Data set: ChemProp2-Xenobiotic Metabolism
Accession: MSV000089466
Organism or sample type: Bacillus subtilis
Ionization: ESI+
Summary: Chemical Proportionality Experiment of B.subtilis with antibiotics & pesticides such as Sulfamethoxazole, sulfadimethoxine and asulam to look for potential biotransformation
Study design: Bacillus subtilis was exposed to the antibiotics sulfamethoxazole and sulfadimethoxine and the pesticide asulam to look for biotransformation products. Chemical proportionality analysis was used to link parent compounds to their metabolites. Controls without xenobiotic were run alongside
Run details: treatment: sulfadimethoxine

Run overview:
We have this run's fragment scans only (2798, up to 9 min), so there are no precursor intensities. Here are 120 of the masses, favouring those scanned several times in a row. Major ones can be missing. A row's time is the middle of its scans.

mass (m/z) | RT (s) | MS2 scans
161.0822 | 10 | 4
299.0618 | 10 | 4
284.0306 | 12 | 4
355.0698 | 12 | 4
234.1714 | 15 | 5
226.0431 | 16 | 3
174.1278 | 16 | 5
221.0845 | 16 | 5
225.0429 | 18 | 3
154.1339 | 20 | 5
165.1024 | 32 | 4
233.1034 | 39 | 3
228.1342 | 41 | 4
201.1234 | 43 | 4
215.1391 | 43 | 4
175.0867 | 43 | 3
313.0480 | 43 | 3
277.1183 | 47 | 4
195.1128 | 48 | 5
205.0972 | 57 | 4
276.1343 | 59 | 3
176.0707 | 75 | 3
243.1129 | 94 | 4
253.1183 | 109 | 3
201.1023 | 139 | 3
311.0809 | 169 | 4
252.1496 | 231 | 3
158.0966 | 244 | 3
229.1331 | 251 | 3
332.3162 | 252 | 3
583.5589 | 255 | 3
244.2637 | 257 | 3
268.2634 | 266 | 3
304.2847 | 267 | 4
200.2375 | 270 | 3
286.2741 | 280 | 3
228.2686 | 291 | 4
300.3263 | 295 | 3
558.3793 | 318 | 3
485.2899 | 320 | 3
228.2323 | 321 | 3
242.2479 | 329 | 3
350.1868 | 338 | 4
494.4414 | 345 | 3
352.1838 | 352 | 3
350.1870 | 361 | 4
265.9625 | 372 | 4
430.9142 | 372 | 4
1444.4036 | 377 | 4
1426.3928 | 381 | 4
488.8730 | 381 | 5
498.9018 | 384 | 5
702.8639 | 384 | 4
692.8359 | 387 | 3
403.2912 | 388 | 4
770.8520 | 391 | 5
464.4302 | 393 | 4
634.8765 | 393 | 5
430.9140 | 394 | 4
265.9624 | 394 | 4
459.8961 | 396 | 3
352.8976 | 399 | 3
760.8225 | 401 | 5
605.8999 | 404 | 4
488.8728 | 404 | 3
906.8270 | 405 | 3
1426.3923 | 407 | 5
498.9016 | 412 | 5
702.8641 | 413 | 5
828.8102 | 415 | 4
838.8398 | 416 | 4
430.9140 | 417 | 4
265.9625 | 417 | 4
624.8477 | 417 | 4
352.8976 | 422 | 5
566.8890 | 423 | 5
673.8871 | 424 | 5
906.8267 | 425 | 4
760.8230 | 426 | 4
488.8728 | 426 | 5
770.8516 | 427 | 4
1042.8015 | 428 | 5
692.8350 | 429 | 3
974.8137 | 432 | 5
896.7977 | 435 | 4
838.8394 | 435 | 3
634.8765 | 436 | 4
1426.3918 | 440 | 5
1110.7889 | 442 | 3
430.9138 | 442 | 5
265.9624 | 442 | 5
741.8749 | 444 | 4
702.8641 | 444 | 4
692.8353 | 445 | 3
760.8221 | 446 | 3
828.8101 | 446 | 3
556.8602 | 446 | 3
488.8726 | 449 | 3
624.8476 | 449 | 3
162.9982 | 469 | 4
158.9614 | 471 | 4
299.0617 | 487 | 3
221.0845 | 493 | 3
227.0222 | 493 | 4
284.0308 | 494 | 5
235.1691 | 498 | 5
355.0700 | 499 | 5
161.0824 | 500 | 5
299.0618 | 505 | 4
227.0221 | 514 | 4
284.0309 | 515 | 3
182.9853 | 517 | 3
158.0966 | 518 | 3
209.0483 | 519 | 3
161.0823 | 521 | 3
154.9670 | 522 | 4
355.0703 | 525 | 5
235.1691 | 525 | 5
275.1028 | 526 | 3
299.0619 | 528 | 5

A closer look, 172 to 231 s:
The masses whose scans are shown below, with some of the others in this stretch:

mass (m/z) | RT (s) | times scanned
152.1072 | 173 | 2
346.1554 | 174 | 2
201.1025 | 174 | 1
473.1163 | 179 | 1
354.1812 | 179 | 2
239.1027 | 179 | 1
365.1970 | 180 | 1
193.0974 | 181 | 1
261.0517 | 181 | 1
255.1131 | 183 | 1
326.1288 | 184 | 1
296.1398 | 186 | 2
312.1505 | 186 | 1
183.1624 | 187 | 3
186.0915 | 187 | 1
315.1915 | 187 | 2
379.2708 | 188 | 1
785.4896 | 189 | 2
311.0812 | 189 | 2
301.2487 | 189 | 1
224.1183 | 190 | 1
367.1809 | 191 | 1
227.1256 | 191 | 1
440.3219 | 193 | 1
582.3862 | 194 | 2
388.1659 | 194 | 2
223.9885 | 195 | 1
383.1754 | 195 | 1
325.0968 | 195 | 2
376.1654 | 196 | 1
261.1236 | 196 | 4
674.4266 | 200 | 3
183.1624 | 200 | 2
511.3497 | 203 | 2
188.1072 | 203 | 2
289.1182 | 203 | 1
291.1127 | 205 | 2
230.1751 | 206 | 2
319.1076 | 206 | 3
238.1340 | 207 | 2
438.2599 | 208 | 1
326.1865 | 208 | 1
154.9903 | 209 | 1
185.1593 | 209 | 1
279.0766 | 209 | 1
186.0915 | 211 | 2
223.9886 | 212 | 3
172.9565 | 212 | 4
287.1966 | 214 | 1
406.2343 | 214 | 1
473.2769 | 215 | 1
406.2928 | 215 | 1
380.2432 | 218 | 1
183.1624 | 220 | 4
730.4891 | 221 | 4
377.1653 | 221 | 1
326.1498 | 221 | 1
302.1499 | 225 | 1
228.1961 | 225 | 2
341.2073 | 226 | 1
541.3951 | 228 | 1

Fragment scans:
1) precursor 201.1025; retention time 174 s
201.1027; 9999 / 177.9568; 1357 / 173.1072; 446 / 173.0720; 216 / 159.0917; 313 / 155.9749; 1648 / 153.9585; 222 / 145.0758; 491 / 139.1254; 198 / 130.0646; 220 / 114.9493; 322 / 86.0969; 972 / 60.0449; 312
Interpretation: Ion formula probably C12H13N2O+. A better scan would help confirm this.

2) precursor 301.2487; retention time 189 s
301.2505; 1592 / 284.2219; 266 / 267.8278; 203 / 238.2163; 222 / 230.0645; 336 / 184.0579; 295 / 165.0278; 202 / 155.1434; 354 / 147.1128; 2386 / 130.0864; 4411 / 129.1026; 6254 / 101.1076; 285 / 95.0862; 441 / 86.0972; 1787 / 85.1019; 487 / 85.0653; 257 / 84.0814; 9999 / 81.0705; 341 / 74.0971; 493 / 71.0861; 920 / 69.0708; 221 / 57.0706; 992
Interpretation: Tentatively Lys-C10:0, CCCCCCCCCC(=O)NC(CCCCN)C(=O)O (C16H32N2O3, [M+H]+). Estimated probability 0.64. Likely class: Carboxylic acids and derivatives.
Peaks:
  57.0706 C4H9+
  71.0861 C5H11+
  74.0971 C4H12N+
  84.0814 C5H10N+
  85.1019 C6H13+
  86.0972 C5H12N+
  95.0862 C7H11+
  129.1026 C6H13N2O+
  130.0864 C6H12NO2+
  147.1128 C6H15N2O2+
  301.2505 C16H33N2O3+ precursor
Ranked candidates for C16H32N2O3 [M+H]+:
  Lys-C10:0, CCCCCCCCCC(=O)NC(CCCCN)C(=O)O (0.64)
  something else (0.36)

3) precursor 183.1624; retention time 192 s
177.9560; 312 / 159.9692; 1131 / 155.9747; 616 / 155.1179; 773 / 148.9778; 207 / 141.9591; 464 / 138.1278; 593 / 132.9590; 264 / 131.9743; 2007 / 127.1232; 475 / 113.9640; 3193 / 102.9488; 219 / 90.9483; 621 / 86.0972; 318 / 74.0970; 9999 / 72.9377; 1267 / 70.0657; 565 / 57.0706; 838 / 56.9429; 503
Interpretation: Small ions: 138.1278 C9H16N+, 74.0970 C4H12N+, 70.0657 C4H8N+.

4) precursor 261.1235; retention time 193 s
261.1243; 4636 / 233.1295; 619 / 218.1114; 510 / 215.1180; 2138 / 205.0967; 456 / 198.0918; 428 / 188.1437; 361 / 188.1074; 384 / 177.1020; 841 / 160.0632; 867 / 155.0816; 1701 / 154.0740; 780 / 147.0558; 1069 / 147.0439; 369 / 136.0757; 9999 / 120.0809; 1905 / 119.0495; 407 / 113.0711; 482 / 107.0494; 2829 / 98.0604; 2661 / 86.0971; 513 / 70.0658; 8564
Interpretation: [M+H]+ of C14H16N2O3; probably cyclo(tyrosyl-prolyl), O=C1NC(Cc2ccc(O)cc2)C(=O)N2CCCC12 or a near isomer. Estimated probability 0.85. Likely class: Carboxylic acids and derivatives.
Peaks:
  70.0658 C4H8N+
  86.0971 C5H12N+
  98.0604 C5H8NO+
  107.0494 C7H7O+
  113.0711 C5H9N2O+
  119.0495 C8H7O+
  120.0809 C8H10N+
  136.0757 C8H10NO+
  147.0558 C8H7N2O+
  155.0816 C7H11N2O2+
  177.1020 C10H13N2O+ (C4H4O2 lost)
  198.0918 C13H12NO+ (CH5NO2 lost)
  205.0967 C11H13N2O2+ (C3H4O lost)
  215.1180 C13H15N2O+ (CH2O2 lost)
  233.1295 C13H17N2O2+ (CO lost)
  261.1243 C14H17N2O3+ precursor

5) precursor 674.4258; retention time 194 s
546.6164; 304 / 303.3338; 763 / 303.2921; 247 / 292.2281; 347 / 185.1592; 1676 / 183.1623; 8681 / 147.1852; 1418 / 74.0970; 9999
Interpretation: Small ions: 74.0970 C4H12N+. Tentative formulas, best first: C38H60NO9+, score 0.32.

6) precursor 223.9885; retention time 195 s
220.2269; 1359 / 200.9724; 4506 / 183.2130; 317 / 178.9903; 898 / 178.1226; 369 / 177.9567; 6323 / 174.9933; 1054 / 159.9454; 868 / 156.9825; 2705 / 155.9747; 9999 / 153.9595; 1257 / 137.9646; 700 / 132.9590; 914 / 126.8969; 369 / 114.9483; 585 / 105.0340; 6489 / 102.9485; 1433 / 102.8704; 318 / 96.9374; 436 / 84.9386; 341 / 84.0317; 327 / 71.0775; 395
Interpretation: Reads as inorganic or metal-containing ion. Estimated probability 0.80.

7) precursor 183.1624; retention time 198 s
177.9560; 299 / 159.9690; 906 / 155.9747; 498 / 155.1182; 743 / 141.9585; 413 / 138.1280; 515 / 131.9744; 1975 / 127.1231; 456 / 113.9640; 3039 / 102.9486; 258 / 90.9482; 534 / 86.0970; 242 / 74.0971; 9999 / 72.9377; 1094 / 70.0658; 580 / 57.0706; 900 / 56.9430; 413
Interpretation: Small ions: 138.1280 C9H16N+, 74.0971 C4H12N+.

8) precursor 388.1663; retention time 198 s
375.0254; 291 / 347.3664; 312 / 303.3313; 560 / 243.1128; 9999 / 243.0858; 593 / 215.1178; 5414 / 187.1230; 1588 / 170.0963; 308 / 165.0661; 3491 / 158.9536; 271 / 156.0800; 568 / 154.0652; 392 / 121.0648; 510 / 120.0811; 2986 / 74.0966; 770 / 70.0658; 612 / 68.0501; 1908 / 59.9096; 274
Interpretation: Likely formula C23H21N3O3 ([M+H]+, ion C23H22N3O3+). Estimated probability 0.81.
Peaks:
  68.0501 C4H6N+
  70.0658 C4H8N+
  74.0966 C4H12N+
  120.0811 C8H10N+
  121.0648 C8H9O+
  165.0661 C8H9N2O2+
  187.1230 C12H15N2+
  215.1178 C13H15N2O+
  243.1128 C14H15N2O2+

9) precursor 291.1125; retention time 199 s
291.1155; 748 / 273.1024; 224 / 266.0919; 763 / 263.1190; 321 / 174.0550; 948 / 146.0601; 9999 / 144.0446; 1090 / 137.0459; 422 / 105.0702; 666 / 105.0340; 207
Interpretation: Ion formula probably C18H15N2O2+. This ion alone may not settle the call. Estimated probability 0.87.
Peaks:
  105.0702 C8H9+
  144.0446 C9H6NO+
  146.0601 C9H8NO+
  174.0550 C10H8NO2+
  291.1155 C18H15N2O2+ precursor

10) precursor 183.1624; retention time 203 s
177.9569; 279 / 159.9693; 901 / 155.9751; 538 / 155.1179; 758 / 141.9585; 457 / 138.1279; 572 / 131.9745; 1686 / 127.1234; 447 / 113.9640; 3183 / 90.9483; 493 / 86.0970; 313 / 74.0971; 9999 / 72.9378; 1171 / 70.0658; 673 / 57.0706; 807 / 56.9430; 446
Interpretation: Small ions: 138.1279 C9H16N+, 74.0971 C4H12N+.

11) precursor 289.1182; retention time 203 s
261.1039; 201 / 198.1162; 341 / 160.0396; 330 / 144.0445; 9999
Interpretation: Likely formula C15H16N2O4 ([M+H]+, ion C15H17N2O4+). Estimated probability 0.84.
Peaks:
  144.0445 C9H6NO+

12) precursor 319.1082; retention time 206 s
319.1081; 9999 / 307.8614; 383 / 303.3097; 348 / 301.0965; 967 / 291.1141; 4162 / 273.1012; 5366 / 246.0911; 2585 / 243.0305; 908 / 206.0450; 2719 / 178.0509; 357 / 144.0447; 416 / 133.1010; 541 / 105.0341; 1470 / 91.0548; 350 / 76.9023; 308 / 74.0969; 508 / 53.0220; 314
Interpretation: Ion formula probably C19H15N2O3+.

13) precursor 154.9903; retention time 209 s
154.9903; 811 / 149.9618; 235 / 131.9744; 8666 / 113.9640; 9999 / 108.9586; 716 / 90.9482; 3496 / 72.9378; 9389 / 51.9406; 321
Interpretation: Reads as inorganic or metal-containing ion. Estimated probability 0.80.

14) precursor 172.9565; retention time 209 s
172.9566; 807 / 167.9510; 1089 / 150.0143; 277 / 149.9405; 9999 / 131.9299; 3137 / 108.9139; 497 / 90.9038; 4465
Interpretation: Reads as inorganic or metal-containing ion. Estimated probability 0.80.

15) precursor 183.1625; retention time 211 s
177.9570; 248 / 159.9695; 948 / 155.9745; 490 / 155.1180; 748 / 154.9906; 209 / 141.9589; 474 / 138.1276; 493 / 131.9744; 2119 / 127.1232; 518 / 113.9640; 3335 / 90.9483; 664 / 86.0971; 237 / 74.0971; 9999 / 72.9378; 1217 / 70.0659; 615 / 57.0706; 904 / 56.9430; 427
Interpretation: Small ions: 127.1232 C7H15N2+.

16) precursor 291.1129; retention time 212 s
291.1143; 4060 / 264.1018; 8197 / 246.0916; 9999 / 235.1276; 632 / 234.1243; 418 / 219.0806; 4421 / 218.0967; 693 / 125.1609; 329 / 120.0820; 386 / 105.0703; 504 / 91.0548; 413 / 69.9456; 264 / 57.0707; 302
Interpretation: Ion formula probably C18H15N2O2+. Estimated probability 0.83.
Peaks:
  91.0548 C7H7+
  105.0703 C8H9+
  218.0967 C16H12N+ (C2H3NO2 lost)
  219.0806 C16H11O+ (C2H4N2O lost)
  246.0916 C17H12NO+ (CH3NO lost)
  264.1018 C17H14NO2+ (HCN lost)
  291.1143 C18H15N2O2+ precursor

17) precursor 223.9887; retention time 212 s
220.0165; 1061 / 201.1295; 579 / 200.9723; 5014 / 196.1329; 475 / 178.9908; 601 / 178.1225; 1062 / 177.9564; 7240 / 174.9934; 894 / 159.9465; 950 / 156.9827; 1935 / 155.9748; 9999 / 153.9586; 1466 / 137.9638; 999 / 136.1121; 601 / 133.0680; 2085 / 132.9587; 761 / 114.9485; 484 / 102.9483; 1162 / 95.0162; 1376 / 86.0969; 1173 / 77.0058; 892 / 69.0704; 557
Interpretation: Reads as inorganic or metal-containing ion. Estimated probability 0.80.

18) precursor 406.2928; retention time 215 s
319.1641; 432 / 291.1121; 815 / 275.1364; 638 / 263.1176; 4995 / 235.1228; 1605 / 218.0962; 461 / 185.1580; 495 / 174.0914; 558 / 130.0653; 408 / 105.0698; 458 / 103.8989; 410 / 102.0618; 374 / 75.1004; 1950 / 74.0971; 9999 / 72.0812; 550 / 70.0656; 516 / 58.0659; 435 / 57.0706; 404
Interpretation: Small ions: 72.0812 C4H10N+, 70.0656 C4H8N+.

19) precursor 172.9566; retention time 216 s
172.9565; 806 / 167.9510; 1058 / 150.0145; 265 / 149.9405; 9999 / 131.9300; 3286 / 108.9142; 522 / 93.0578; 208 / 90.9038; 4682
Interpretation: Reads as inorganic or metal-containing ion. Estimated probability 0.80.

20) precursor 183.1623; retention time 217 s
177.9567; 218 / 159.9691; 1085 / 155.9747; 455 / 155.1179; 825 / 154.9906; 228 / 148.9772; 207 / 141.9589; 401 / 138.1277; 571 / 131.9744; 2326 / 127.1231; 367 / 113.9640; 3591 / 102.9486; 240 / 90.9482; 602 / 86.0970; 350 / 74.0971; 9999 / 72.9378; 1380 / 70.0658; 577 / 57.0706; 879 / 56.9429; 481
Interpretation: Small ions: 138.1277 C9H16N+.

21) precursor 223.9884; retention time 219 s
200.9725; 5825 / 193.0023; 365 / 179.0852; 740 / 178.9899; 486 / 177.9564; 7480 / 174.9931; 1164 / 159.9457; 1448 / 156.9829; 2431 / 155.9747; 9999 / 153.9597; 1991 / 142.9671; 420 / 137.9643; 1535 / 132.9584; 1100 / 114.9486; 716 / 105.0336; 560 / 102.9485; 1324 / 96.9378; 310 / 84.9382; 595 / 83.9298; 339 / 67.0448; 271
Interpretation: Reads as inorganic or metal-containing ion. Estimated probability 0.80.

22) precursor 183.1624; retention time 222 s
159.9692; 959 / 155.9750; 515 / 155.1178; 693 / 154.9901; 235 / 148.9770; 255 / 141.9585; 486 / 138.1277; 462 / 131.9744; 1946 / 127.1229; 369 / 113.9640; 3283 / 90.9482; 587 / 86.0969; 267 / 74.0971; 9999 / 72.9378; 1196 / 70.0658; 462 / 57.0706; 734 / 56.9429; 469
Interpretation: Small ions: 74.0971 C4H12N+.

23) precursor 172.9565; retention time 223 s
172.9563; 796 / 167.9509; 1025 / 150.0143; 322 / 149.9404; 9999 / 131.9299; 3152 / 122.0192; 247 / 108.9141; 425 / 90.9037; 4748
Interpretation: Reads as inorganic or metal-containing ion. Estimated probability 0.80.

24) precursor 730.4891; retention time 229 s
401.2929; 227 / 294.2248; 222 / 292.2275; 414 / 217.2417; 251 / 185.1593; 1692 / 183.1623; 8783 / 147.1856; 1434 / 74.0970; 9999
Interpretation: Tentative formulas, best first: C42H68NO9+, score 0.62. Top candidate: [M+H]+ of C42H67NO9. Assuming C42H68NO9+: assigned ions: 292.2275 C18H30NO2+, 74.0970 C4H12N+.

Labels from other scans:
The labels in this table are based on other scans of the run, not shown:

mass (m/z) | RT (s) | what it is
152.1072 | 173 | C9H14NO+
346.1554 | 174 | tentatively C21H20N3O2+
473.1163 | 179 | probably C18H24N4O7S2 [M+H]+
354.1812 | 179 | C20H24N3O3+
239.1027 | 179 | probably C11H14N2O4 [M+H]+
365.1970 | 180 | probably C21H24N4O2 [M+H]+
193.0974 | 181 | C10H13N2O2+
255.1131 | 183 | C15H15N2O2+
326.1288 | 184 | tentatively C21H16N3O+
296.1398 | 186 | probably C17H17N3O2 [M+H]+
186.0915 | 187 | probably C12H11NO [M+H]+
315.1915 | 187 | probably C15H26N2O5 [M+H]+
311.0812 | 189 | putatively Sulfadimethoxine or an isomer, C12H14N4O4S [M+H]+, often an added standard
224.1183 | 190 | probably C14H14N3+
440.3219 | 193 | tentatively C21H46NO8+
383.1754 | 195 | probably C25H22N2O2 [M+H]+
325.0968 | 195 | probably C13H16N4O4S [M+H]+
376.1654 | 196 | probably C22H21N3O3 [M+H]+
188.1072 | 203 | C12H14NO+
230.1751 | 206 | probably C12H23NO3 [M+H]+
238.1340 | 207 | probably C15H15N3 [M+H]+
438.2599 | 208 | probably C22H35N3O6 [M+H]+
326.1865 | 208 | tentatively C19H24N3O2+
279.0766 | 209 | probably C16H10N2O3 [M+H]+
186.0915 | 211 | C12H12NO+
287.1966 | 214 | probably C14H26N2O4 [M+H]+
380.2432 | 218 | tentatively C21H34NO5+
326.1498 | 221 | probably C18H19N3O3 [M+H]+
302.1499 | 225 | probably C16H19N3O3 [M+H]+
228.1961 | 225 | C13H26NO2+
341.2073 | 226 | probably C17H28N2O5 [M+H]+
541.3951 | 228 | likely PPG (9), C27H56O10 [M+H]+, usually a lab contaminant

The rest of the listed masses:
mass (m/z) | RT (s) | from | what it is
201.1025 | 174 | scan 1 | tentatively C12H13N2O+
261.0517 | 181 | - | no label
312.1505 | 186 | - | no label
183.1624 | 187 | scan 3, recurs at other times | no label (perhaps background, or a peak's tail)
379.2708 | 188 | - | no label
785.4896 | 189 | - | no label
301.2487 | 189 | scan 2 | tentatively Lys-C10:0, C16H32N2O3 [M+H]+
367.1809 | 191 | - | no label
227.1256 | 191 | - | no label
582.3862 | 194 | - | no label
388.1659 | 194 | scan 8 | probably C23H21N3O3 [M+H]+
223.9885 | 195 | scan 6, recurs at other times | probably an inorganic or metal-containing ion (perhaps background, or a peak's tail)
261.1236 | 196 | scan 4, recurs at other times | likely cyclo(tyrosyl-prolyl) or an isomer, C14H16N2O3 [M+H]+ (perhaps background, or a peak's tail)
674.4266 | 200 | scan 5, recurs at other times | no label (perhaps background, or a peak's tail)
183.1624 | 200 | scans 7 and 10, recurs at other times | no label (perhaps background, or a peak's tail)
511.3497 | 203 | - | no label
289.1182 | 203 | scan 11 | probably C15H16N2O4 [M+H]+
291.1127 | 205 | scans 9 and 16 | tentatively C18H15N2O2+
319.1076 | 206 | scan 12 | tentatively C19H15N2O3+
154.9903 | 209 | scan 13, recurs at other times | probably an inorganic or metal-containing ion (perhaps background, or a peak's tail)
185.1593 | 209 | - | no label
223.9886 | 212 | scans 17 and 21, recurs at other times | probably an inorganic or metal-containing ion (perhaps background, or a peak's tail)
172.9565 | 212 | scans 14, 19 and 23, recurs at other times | probably an inorganic or metal-containing ion (perhaps background, or a peak's tail)
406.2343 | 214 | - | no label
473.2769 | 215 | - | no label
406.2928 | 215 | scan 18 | no label
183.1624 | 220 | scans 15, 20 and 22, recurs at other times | no label (perhaps background, or a peak's tail)
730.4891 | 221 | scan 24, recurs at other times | no label (perhaps background, or a peak's tail)
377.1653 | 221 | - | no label